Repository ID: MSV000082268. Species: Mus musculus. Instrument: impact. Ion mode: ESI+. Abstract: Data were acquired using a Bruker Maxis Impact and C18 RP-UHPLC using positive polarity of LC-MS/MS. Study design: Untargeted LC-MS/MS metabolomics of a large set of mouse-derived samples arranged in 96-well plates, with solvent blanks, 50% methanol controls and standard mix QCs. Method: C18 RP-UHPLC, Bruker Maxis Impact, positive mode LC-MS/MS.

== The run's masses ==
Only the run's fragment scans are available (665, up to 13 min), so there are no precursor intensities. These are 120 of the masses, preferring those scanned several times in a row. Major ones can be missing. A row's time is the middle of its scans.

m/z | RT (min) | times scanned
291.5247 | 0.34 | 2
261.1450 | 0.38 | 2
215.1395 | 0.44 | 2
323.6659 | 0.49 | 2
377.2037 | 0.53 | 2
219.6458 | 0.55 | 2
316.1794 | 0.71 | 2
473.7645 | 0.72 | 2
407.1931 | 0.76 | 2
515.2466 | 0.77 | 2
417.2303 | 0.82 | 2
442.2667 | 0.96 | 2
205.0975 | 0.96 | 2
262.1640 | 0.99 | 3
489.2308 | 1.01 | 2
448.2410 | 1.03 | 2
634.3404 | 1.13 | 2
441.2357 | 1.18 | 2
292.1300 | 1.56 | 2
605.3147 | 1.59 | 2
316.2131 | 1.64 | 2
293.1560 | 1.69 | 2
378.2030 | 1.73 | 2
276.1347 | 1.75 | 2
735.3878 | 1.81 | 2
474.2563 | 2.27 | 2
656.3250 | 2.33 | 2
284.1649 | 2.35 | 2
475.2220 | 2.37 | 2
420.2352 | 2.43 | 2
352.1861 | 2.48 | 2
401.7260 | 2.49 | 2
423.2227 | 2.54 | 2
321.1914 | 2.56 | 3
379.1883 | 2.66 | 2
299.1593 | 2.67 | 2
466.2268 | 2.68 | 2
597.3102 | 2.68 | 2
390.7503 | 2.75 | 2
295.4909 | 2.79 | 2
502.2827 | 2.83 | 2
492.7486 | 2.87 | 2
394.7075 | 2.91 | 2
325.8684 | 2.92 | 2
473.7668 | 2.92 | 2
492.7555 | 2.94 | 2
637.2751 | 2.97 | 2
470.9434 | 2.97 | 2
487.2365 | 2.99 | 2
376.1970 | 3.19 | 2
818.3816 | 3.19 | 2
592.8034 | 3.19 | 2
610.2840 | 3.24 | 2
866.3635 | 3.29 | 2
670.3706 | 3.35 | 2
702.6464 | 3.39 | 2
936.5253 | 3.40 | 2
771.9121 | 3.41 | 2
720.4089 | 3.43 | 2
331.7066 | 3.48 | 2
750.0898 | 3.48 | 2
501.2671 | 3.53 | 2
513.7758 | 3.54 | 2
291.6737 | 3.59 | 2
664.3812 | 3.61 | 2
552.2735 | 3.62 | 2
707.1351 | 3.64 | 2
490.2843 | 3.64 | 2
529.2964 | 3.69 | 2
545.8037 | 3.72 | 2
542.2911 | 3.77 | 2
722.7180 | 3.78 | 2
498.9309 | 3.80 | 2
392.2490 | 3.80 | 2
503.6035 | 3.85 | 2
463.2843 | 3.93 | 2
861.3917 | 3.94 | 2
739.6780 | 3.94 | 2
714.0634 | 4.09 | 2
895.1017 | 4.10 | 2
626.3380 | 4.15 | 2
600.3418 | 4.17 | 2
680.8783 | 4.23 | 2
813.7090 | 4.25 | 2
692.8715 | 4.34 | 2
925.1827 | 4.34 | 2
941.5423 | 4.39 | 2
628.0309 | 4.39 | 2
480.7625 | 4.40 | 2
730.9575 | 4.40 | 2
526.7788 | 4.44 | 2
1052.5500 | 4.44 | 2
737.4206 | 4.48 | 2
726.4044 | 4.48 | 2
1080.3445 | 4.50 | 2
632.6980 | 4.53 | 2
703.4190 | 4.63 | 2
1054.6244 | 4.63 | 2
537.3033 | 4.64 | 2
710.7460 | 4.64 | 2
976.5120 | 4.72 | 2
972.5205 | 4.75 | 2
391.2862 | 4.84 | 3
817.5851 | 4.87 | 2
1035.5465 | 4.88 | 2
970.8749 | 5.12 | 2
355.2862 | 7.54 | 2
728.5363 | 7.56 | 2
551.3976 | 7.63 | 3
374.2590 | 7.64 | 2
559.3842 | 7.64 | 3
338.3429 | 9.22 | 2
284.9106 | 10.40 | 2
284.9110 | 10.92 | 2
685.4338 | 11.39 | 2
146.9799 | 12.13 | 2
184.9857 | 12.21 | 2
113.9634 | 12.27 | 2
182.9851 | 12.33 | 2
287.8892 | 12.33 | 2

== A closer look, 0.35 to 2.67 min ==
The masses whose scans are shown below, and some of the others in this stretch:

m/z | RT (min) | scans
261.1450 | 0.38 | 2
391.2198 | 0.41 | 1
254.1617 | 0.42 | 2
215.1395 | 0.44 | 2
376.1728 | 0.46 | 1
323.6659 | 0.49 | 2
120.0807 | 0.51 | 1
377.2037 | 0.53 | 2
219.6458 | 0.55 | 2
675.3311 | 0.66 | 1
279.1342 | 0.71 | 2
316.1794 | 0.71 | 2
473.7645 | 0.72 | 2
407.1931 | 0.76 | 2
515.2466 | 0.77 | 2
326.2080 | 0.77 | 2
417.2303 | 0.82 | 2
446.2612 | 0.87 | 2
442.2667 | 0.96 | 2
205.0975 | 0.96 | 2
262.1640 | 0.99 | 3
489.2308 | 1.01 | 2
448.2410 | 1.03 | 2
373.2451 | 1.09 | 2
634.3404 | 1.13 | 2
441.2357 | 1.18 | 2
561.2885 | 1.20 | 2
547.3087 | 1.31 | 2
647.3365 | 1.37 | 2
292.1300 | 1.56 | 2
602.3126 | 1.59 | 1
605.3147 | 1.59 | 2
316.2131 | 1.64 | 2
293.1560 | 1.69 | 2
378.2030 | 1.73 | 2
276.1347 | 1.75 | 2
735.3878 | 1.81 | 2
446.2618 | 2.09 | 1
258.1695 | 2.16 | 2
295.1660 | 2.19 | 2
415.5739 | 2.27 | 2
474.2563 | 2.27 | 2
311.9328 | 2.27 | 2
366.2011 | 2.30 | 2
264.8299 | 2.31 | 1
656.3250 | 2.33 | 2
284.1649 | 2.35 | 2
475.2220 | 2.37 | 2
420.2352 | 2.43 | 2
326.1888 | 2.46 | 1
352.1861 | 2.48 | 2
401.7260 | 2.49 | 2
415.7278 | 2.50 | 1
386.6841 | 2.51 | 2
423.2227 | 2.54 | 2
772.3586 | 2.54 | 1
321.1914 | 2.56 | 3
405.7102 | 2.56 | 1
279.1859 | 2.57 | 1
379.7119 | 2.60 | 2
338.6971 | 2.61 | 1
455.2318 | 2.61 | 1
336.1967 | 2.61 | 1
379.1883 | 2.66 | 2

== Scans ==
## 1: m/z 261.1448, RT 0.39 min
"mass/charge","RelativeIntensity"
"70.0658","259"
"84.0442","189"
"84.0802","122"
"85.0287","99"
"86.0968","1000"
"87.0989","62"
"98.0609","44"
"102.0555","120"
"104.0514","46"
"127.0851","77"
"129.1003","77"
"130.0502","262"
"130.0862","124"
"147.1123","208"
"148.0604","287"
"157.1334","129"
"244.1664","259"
Likely formula C11H20N2O5 ([M+H]+, ion C11H21N2O5+). (p = 0.96). Class: Carboxylic acids and derivatives.
Assigned peaks:
  157.1334 C8H17N2O+
  148.0604 C5H10NO4+
  147.1123 C6H15N2O2+
  130.0862 C6H12NO2+
  130.0502 C5H8NO3+
  102.0555 C4H8NO2+
  98.0609 C5H8NO+
  86.0968 C5H12N+
  85.0287 C4H5O2+
  84.0802 C5H10N+
  84.0442 C4H6NO+
  70.0658 C4H8N+

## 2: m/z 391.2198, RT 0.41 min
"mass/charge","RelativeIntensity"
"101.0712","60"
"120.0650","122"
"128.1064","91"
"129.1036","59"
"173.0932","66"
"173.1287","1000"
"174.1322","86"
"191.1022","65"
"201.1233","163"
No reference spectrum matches. Tentative formulas, best first: C16H31N4O7+ 0.09. Low-mass fragments fit 120.0650 C4H10NO3+, 101.0712 C4H9N2O+.

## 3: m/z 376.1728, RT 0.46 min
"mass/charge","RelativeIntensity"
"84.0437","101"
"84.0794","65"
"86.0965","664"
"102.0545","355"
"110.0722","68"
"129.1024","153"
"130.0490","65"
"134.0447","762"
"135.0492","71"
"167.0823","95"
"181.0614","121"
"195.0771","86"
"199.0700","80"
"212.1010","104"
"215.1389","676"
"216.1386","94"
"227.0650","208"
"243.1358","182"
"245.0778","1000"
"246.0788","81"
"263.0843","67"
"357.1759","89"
Likely formula C15H25N3O8 ([M+H]+, ion C15H26N3O8+). (p = 0.97). Class: Polypeptides.
Candidates for C15H25N3O8 [M+H]+, with the chance of each:
  Ile-Glu-Asp, CCC(C)C(N)C(=O)NC(CCC(=O)O)C(=O)NC(CC(=O)O)C(=O)O (0.08)
  Leu-Glu-Asp, CC(C)CC(N)C(=O)NC(CCC(=O)O)C(=O)NC(CC(=O)O)C(=O)O (0.04)
  not listed (0.88)
Assigned peaks:
  245.0778 C9H13N2O6+
  243.1358 C11H19N2O4+
  227.0650 C9H11N2O5+
  216.1386 C14H18NO+
  215.1389 C10H19N2O3+
  199.0700 C8H11N2O4+
  195.0771 C9H11N2O3+
  181.0614 C8H9N2O3+
  167.0823 C8H11N2O2+
  134.0447 C4H8NO4+
  130.0490 C5H8NO3+
  110.0722 C5H8N3+
  102.0545 C4H8NO2+
  86.0965 C5H12N+
  84.0437 C4H6NO+

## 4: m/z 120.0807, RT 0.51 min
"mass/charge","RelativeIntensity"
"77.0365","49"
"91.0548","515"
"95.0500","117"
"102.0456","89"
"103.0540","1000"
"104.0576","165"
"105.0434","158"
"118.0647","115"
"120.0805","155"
The ion is C8H10N+. Possibly formed in the source. (p = 1.00).
Assigned peaks:
  120.0805 C8H10N+ precursor
  103.0540 C8H7+ (NH3 lost)
  91.0548 C7H7+ (CH3N lost)

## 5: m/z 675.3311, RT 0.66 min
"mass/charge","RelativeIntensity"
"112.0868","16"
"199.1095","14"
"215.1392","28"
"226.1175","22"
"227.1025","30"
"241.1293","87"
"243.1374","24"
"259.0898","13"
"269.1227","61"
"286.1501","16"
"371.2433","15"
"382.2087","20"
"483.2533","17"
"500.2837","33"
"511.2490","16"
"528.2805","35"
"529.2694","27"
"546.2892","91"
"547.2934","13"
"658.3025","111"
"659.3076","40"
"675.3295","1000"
Likely formula C27H46N8O12 ([M+H]+, ion C27H47N8O12+). (p = 0.87).
Candidates for C27H46N8O12 [M+H]+, with the chance of each:
  CC(C)CC(NC(=O)C(CCC(=O)O)NC(=O)C(N)CCCN=C(N)N)C(=O)NC(CCC(=O)O)C(=O)NC(CCC(=O)O)C(=O)O (0.16)
  CCC(C)C(NC(=O)C(CCC(=O)O)NC(=O)C(N)CCCNC(=N)N)C(=O)NC(CCC(=O)O)C(=O)NC(CCC(=O)O)C(=O)O (in silico) (0.05)
  not listed (0.79)
Assigned peaks:
  675.3295 C27H47N8O12+ precursor
  658.3025 C27H44N7O12+ (NH3 lost)
  546.2892 C22H40N7O9+
  215.1392 C10H19N2O3+
  199.1095 C9H15N2O3+
  112.0868 C5H10N3+

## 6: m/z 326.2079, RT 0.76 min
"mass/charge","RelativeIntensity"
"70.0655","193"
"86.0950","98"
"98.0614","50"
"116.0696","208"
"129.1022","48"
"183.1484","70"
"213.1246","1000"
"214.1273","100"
[M+H]+ of C16H27N3O4; a weak lead is Ile-Pro-Pro, CCC(C)C(N)C(=O)N1CCCC1C(=O)N1CCCC1C(=O)O or something close to it. (p = 0.52).
Candidates for C16H27N3O4 [M+H]+, with the chance of each:
  Ile-Pro-Pro, CCC(C)C(N)C(=O)N1CCCC1C(=O)N1CCCC1C(=O)O (0.34)
  Leu-Pro-Pro, CC(C)CC(N)C(=O)N1CCCC1C(=O)N1CCCC1C(=O)O (0.30)
  not listed (0.36)
Assigned peaks:
  213.1246 C10H17N2O3+
  183.1484 C10H19N2O+
  116.0696 C5H10NO2+
  98.0614 C5H8NO+
  70.0655 C4H8N+

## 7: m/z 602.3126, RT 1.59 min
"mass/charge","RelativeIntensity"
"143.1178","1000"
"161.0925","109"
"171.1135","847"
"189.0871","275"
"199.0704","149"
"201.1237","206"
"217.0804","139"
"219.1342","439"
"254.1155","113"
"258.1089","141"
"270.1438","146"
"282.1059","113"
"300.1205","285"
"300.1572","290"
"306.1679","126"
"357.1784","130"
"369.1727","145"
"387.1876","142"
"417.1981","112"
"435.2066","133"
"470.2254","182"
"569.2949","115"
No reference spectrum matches. Formula: undetermined.

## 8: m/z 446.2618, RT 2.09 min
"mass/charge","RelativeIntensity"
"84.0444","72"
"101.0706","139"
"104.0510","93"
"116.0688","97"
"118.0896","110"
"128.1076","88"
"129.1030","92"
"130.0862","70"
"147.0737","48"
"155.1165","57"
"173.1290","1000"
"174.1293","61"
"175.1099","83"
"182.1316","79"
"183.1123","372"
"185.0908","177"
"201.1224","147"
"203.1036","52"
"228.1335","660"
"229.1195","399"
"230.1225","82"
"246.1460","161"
Likely formula C19H35N5O7 ([M+H]+, ion C19H36N5O7+). (p = 0.90).
Assigned peaks:
  246.1460 C10H20N3O4+
  229.1195 C10H17N2O4+
  228.1335 C10H18N3O3+
  203.1036 C8H15N2O4+
  183.1123 C9H15N2O2+
  174.1293 C12H16N+
  173.1290 C8H17N2O2+
  130.0862 C6H12NO2+
  128.1076 C7H14NO+
  104.0510 C7H6N+
  101.0706 C4H9N2O+
  84.0444 C4H6NO+

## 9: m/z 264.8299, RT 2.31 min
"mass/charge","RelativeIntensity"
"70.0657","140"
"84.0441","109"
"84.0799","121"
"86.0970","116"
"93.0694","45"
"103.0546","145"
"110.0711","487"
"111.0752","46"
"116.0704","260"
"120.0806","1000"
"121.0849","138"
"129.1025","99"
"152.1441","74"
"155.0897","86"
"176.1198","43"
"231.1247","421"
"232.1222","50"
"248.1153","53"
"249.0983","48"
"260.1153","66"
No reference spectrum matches. Formula: undetermined.

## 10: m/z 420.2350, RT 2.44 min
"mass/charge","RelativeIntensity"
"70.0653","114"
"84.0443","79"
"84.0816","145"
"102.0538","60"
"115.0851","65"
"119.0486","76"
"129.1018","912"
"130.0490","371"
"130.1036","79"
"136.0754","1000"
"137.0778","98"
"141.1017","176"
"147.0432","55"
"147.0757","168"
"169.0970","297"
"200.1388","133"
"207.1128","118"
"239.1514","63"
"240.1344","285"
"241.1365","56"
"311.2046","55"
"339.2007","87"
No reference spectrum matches. Formula: undetermined. Low-mass fragments fit 147.0757 C5H11N2O3+, 102.0538 C4H8NO2+, 84.0816 C5H10N+, 70.0653 C4H8N+.

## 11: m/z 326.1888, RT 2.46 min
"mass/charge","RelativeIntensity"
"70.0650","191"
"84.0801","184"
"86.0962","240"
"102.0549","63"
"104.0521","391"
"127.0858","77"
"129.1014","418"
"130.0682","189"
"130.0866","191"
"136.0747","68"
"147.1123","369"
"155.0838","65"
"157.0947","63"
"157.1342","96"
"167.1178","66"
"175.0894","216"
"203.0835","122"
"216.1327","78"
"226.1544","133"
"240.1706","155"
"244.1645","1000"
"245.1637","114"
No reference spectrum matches. Formula: undetermined. Low-mass fragments fit 147.1123 C6H15N2O2+, 102.0549 C4H8NO2+, 86.0962 C5H12N+, 84.0801 C5H10N+, 70.0650 C4H8N+.

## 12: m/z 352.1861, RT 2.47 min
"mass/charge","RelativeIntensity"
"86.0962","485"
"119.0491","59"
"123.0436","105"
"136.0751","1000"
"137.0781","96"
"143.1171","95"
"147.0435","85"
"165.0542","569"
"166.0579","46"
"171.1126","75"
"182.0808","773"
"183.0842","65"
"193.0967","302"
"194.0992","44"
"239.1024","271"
[M+H]+ of C17H25N3O5; a weak lead is Leu-Gly-Tyr, CC(C)CC(N)C(=O)NCC(=O)NC(Cc1ccc(O)cc1)C(=O)O or something close to it. (p = 0.51). Class: Polypeptides.
Assigned peaks:
  239.1024 C11H15N2O4+
  193.0967 C10H13N2O2+
  182.0808 C9H12NO3+
  171.1126 C8H15N2O2+
  165.0542 C9H9O3+
  147.0435 C9H7O2+
  143.1171 C7H15N2O+
  136.0751 C8H10NO+
  123.0436 C7H7O2+
  119.0491 C8H7O+
  86.0962 C5H12N+

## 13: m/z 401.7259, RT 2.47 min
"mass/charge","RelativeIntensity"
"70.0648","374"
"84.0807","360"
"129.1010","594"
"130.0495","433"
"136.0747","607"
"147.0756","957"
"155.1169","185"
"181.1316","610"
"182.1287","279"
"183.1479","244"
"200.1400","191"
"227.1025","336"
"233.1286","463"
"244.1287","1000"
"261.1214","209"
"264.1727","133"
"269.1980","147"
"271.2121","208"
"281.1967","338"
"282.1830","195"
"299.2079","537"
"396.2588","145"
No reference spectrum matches. Formula: undetermined. Low-mass fragments fit 147.0756 C5H11N2O3+, 84.0807 C5H10N+, 70.0648 C4H8N+.

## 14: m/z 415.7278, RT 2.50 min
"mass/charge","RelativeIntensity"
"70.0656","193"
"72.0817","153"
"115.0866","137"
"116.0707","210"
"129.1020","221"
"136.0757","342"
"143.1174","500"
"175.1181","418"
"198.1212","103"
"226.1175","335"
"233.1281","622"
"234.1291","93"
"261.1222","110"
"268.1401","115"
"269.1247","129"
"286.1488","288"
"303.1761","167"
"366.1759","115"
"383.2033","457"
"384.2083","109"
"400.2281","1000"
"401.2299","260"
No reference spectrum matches. Formula: undetermined. Low-mass fragments fit 116.0707 C5H10NO2+, 115.0866 C5H11N2O+, 72.0817 C4H10N+, 70.0656 C4H8N+.

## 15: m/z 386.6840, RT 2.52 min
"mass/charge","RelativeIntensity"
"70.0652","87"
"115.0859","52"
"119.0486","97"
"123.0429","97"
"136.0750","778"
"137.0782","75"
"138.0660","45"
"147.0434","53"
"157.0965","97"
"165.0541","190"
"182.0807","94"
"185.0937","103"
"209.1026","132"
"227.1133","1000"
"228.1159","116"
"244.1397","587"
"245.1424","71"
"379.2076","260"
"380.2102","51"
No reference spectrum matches. Formula: undetermined. Low-mass fragments fit 115.0859 C5H11N2O+, 70.0652 C4H8N+.

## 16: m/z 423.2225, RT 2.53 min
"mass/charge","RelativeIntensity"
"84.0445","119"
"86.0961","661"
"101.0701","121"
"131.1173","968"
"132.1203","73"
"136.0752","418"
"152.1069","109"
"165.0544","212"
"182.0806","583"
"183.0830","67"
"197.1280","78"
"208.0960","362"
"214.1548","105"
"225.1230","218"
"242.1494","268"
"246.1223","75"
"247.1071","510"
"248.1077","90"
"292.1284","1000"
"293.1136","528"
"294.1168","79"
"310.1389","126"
[M+H]+ of C20H30N4O6; a weak lead is Leu-Gln-Tyr, CC(C)CC(N)C(=O)NC(CCC(N)=O)C(=O)NC(Cc1ccc(O)cc1)C(=O)O or something close to it. (p = 0.52).
Candidates for C20H30N4O6 [M+H]+, with the chance of each:
  Leu-Gln-Tyr, CC(C)CC(N)C(=O)NC(CCC(N)=O)C(=O)NC(Cc1ccc(O)cc1)C(=O)O (0.41)
  Ile-Gln-Tyr, CCC(C)C(N)C(=O)NC(CCC(N)=O)C(=O)NC(Cc1ccc(O)cc1)C(=O)O (0.16)
  not listed (0.43)
Assigned peaks:
  310.1389 C14H20N3O5+
  293.1136 C14H17N2O5+
  292.1284 C14H18N3O4+
  247.1071 C13H15N2O3+
  246.1223 C13H16N3O2+
  242.1494 C11H20N3O3+
  225.1230 C11H17N2O3+
  214.1548 C10H20N3O2+
  197.1280 C10H17N2O2+
  182.0806 C9H12NO3+
  165.0544 C9H9O3+
  152.1069 C9H14NO+
  136.0752 C8H10NO+
  131.1173 C6H15N2O+
  101.0701 C4H9N2O+
  86.0961 C5H12N+
  84.0445 C4H6NO+

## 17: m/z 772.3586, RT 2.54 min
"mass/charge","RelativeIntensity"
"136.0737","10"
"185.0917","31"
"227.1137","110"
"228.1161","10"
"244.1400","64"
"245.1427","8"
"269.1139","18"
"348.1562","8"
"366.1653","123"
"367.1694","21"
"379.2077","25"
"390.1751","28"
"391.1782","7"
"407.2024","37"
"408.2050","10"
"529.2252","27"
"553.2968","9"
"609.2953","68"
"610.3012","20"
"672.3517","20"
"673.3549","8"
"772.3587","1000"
Tentative composition C35H50N9O11+. This scan alone may not settle the call. (p = 0.69).
Candidates for C35H49N9O11 [M+H]+, with the chance of each:
  N=C(N)NCCCC(NC(=O)C(N)CO)C(=O)NC(Cc1ccc(O)cc1)C(=O)N1CCCC1C(=O)NC(CO)C(=O)NC(Cc1ccc(O)cc1)C(=O)O (in silico) (0.14)
  not listed (0.86)
Assigned peaks:
  772.3587 C35H50N9O11+ precursor
  244.1400 C9H18N5O3+
  185.0917 C8H13N2O3+

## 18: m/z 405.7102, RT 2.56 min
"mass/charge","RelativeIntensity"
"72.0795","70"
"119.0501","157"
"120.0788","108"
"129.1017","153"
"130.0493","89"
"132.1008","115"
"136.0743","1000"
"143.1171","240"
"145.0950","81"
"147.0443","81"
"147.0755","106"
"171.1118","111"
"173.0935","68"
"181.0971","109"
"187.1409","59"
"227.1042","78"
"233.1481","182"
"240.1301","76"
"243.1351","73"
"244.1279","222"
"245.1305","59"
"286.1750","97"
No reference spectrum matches. Formula: undetermined. Low-mass fragments fit 147.0755 C5H11N2O3+, 72.0795 C4H10N+.

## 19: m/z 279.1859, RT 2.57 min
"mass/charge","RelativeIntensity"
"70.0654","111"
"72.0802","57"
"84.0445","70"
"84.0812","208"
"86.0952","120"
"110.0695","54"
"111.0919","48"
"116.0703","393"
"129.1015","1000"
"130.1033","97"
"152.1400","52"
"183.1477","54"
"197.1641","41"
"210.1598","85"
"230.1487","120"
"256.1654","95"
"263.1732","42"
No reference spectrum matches. Formula: undetermined. Low-mass fragments fit 116.0703 C5H10NO2+, 86.0952 C5H12N+, 84.0812 C5H10N+, 72.0802 C4H10N+, 70.0654 C4H8N+.

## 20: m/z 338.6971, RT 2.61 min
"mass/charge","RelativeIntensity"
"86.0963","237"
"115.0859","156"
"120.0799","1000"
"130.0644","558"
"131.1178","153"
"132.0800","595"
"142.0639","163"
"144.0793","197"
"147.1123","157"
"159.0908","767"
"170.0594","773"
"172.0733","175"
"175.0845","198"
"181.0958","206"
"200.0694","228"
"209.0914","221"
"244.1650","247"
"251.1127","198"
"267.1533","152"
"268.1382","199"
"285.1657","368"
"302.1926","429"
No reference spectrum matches. Formula: undetermined. Low-mass fragments fit 115.0859 C5H11N2O+, 86.0963 C5H12N+.

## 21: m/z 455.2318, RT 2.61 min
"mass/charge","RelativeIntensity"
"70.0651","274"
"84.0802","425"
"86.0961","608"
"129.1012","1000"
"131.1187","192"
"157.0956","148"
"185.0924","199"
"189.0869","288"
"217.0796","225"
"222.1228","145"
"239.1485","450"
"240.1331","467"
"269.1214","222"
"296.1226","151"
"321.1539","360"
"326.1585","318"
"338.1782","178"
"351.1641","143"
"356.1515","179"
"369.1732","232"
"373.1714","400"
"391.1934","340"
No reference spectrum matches. Formula: undetermined. Low-mass fragments fit 86.0961 C5H12N+, 84.0802 C5H10N+, 70.0651 C4H8N+.

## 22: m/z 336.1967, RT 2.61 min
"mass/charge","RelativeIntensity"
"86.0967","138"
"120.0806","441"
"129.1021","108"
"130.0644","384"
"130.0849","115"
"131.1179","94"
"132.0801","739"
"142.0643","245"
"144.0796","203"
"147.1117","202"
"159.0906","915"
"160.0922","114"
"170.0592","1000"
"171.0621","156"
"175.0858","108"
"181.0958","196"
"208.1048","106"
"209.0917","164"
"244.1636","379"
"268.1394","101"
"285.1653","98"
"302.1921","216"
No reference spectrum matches. Formula: undetermined. Low-mass fragments fit 147.1117 C6H15N2O2+, 86.0967 C5H12N+.

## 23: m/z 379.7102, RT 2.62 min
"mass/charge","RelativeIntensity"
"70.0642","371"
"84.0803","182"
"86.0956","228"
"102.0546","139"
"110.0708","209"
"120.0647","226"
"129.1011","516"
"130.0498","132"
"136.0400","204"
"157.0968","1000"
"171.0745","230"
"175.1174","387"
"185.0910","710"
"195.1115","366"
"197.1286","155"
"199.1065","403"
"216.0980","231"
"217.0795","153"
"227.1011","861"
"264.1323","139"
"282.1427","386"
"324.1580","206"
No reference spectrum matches. Formula: undetermined. Low-mass fragments fit 120.0647 C4H10NO3+, 102.0546 C4H8NO2+, 86.0956 C5H12N+, 84.0803 C5H10N+, 70.0642 C4H8N+.

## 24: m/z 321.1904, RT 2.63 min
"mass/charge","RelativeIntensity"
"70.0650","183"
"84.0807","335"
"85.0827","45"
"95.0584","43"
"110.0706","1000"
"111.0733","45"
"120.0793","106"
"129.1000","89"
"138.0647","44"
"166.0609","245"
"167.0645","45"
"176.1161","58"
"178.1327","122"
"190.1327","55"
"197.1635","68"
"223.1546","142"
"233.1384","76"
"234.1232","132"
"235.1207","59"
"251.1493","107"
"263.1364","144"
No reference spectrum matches. Formula: undetermined. Low-mass fragments fit 84.0807 C5H10N+, 70.0650 C4H8N+.

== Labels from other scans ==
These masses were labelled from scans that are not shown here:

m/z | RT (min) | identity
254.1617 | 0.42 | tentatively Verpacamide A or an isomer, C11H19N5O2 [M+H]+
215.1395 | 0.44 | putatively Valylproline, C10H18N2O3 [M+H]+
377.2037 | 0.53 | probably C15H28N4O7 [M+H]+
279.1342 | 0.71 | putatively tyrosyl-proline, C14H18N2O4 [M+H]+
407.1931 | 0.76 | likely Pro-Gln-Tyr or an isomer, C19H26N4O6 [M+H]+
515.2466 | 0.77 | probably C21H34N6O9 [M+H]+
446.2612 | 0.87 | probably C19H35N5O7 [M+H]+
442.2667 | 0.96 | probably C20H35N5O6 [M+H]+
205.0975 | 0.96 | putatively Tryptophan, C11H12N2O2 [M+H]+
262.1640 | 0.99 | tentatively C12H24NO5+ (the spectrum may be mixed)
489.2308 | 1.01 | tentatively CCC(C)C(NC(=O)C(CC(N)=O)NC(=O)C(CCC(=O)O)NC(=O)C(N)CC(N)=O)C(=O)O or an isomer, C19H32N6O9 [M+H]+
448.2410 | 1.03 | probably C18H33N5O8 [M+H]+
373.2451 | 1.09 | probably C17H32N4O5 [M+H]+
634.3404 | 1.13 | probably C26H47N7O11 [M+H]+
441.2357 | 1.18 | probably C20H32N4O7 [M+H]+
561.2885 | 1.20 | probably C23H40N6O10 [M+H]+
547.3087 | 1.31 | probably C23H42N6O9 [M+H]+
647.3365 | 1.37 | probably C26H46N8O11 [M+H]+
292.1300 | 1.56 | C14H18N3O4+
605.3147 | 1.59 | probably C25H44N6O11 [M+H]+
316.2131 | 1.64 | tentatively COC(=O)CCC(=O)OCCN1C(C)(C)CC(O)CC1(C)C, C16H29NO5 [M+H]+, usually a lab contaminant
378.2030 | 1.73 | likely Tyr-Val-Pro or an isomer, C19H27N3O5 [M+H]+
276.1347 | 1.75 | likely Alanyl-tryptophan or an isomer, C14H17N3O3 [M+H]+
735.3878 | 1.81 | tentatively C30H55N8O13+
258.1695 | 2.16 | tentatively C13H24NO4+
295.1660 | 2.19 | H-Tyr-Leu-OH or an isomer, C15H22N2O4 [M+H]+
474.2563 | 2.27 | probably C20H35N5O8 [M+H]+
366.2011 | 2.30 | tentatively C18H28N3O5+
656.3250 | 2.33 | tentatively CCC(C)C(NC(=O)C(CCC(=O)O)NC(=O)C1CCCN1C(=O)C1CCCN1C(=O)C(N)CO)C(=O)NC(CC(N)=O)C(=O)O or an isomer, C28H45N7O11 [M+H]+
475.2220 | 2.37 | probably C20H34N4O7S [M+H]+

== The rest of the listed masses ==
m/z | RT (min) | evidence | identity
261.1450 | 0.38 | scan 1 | probably C11H20N2O5 [M+H]+
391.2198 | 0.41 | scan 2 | not assigned
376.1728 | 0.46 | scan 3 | probably C15H25N3O8 [M+H]+
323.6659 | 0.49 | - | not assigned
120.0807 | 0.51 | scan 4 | C8H10N+
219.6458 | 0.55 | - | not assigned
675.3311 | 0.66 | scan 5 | probably C27H46N8O12 [M+H]+
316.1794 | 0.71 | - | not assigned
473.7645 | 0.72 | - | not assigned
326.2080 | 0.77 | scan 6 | tentatively Ile-Pro-Pro or an isomer, C16H27N3O4 [M+H]+
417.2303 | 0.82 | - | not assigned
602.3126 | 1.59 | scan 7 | not assigned
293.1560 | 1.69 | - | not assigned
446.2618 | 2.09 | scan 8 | probably C19H35N5O7 [M+H]+
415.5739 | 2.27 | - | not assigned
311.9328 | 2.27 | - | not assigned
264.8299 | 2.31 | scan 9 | not assigned
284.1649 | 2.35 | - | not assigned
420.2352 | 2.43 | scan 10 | not assigned
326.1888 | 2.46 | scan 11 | not assigned
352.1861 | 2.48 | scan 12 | tentatively Leu-Gly-Tyr or an isomer, C17H25N3O5 [M+H]+
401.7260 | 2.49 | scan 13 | not assigned
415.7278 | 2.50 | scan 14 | not assigned
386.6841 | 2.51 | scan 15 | not assigned
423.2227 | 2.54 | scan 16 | tentatively Leu-Gln-Tyr or an isomer, C20H30N4O6 [M+H]+
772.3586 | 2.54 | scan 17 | tentatively C35H50N9O11+
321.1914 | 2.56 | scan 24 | not assigned
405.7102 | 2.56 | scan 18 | not assigned
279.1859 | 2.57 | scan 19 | not assigned
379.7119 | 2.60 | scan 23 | not assigned
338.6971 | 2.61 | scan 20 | not assigned
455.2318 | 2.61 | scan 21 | not assigned
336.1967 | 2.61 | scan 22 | not assigned
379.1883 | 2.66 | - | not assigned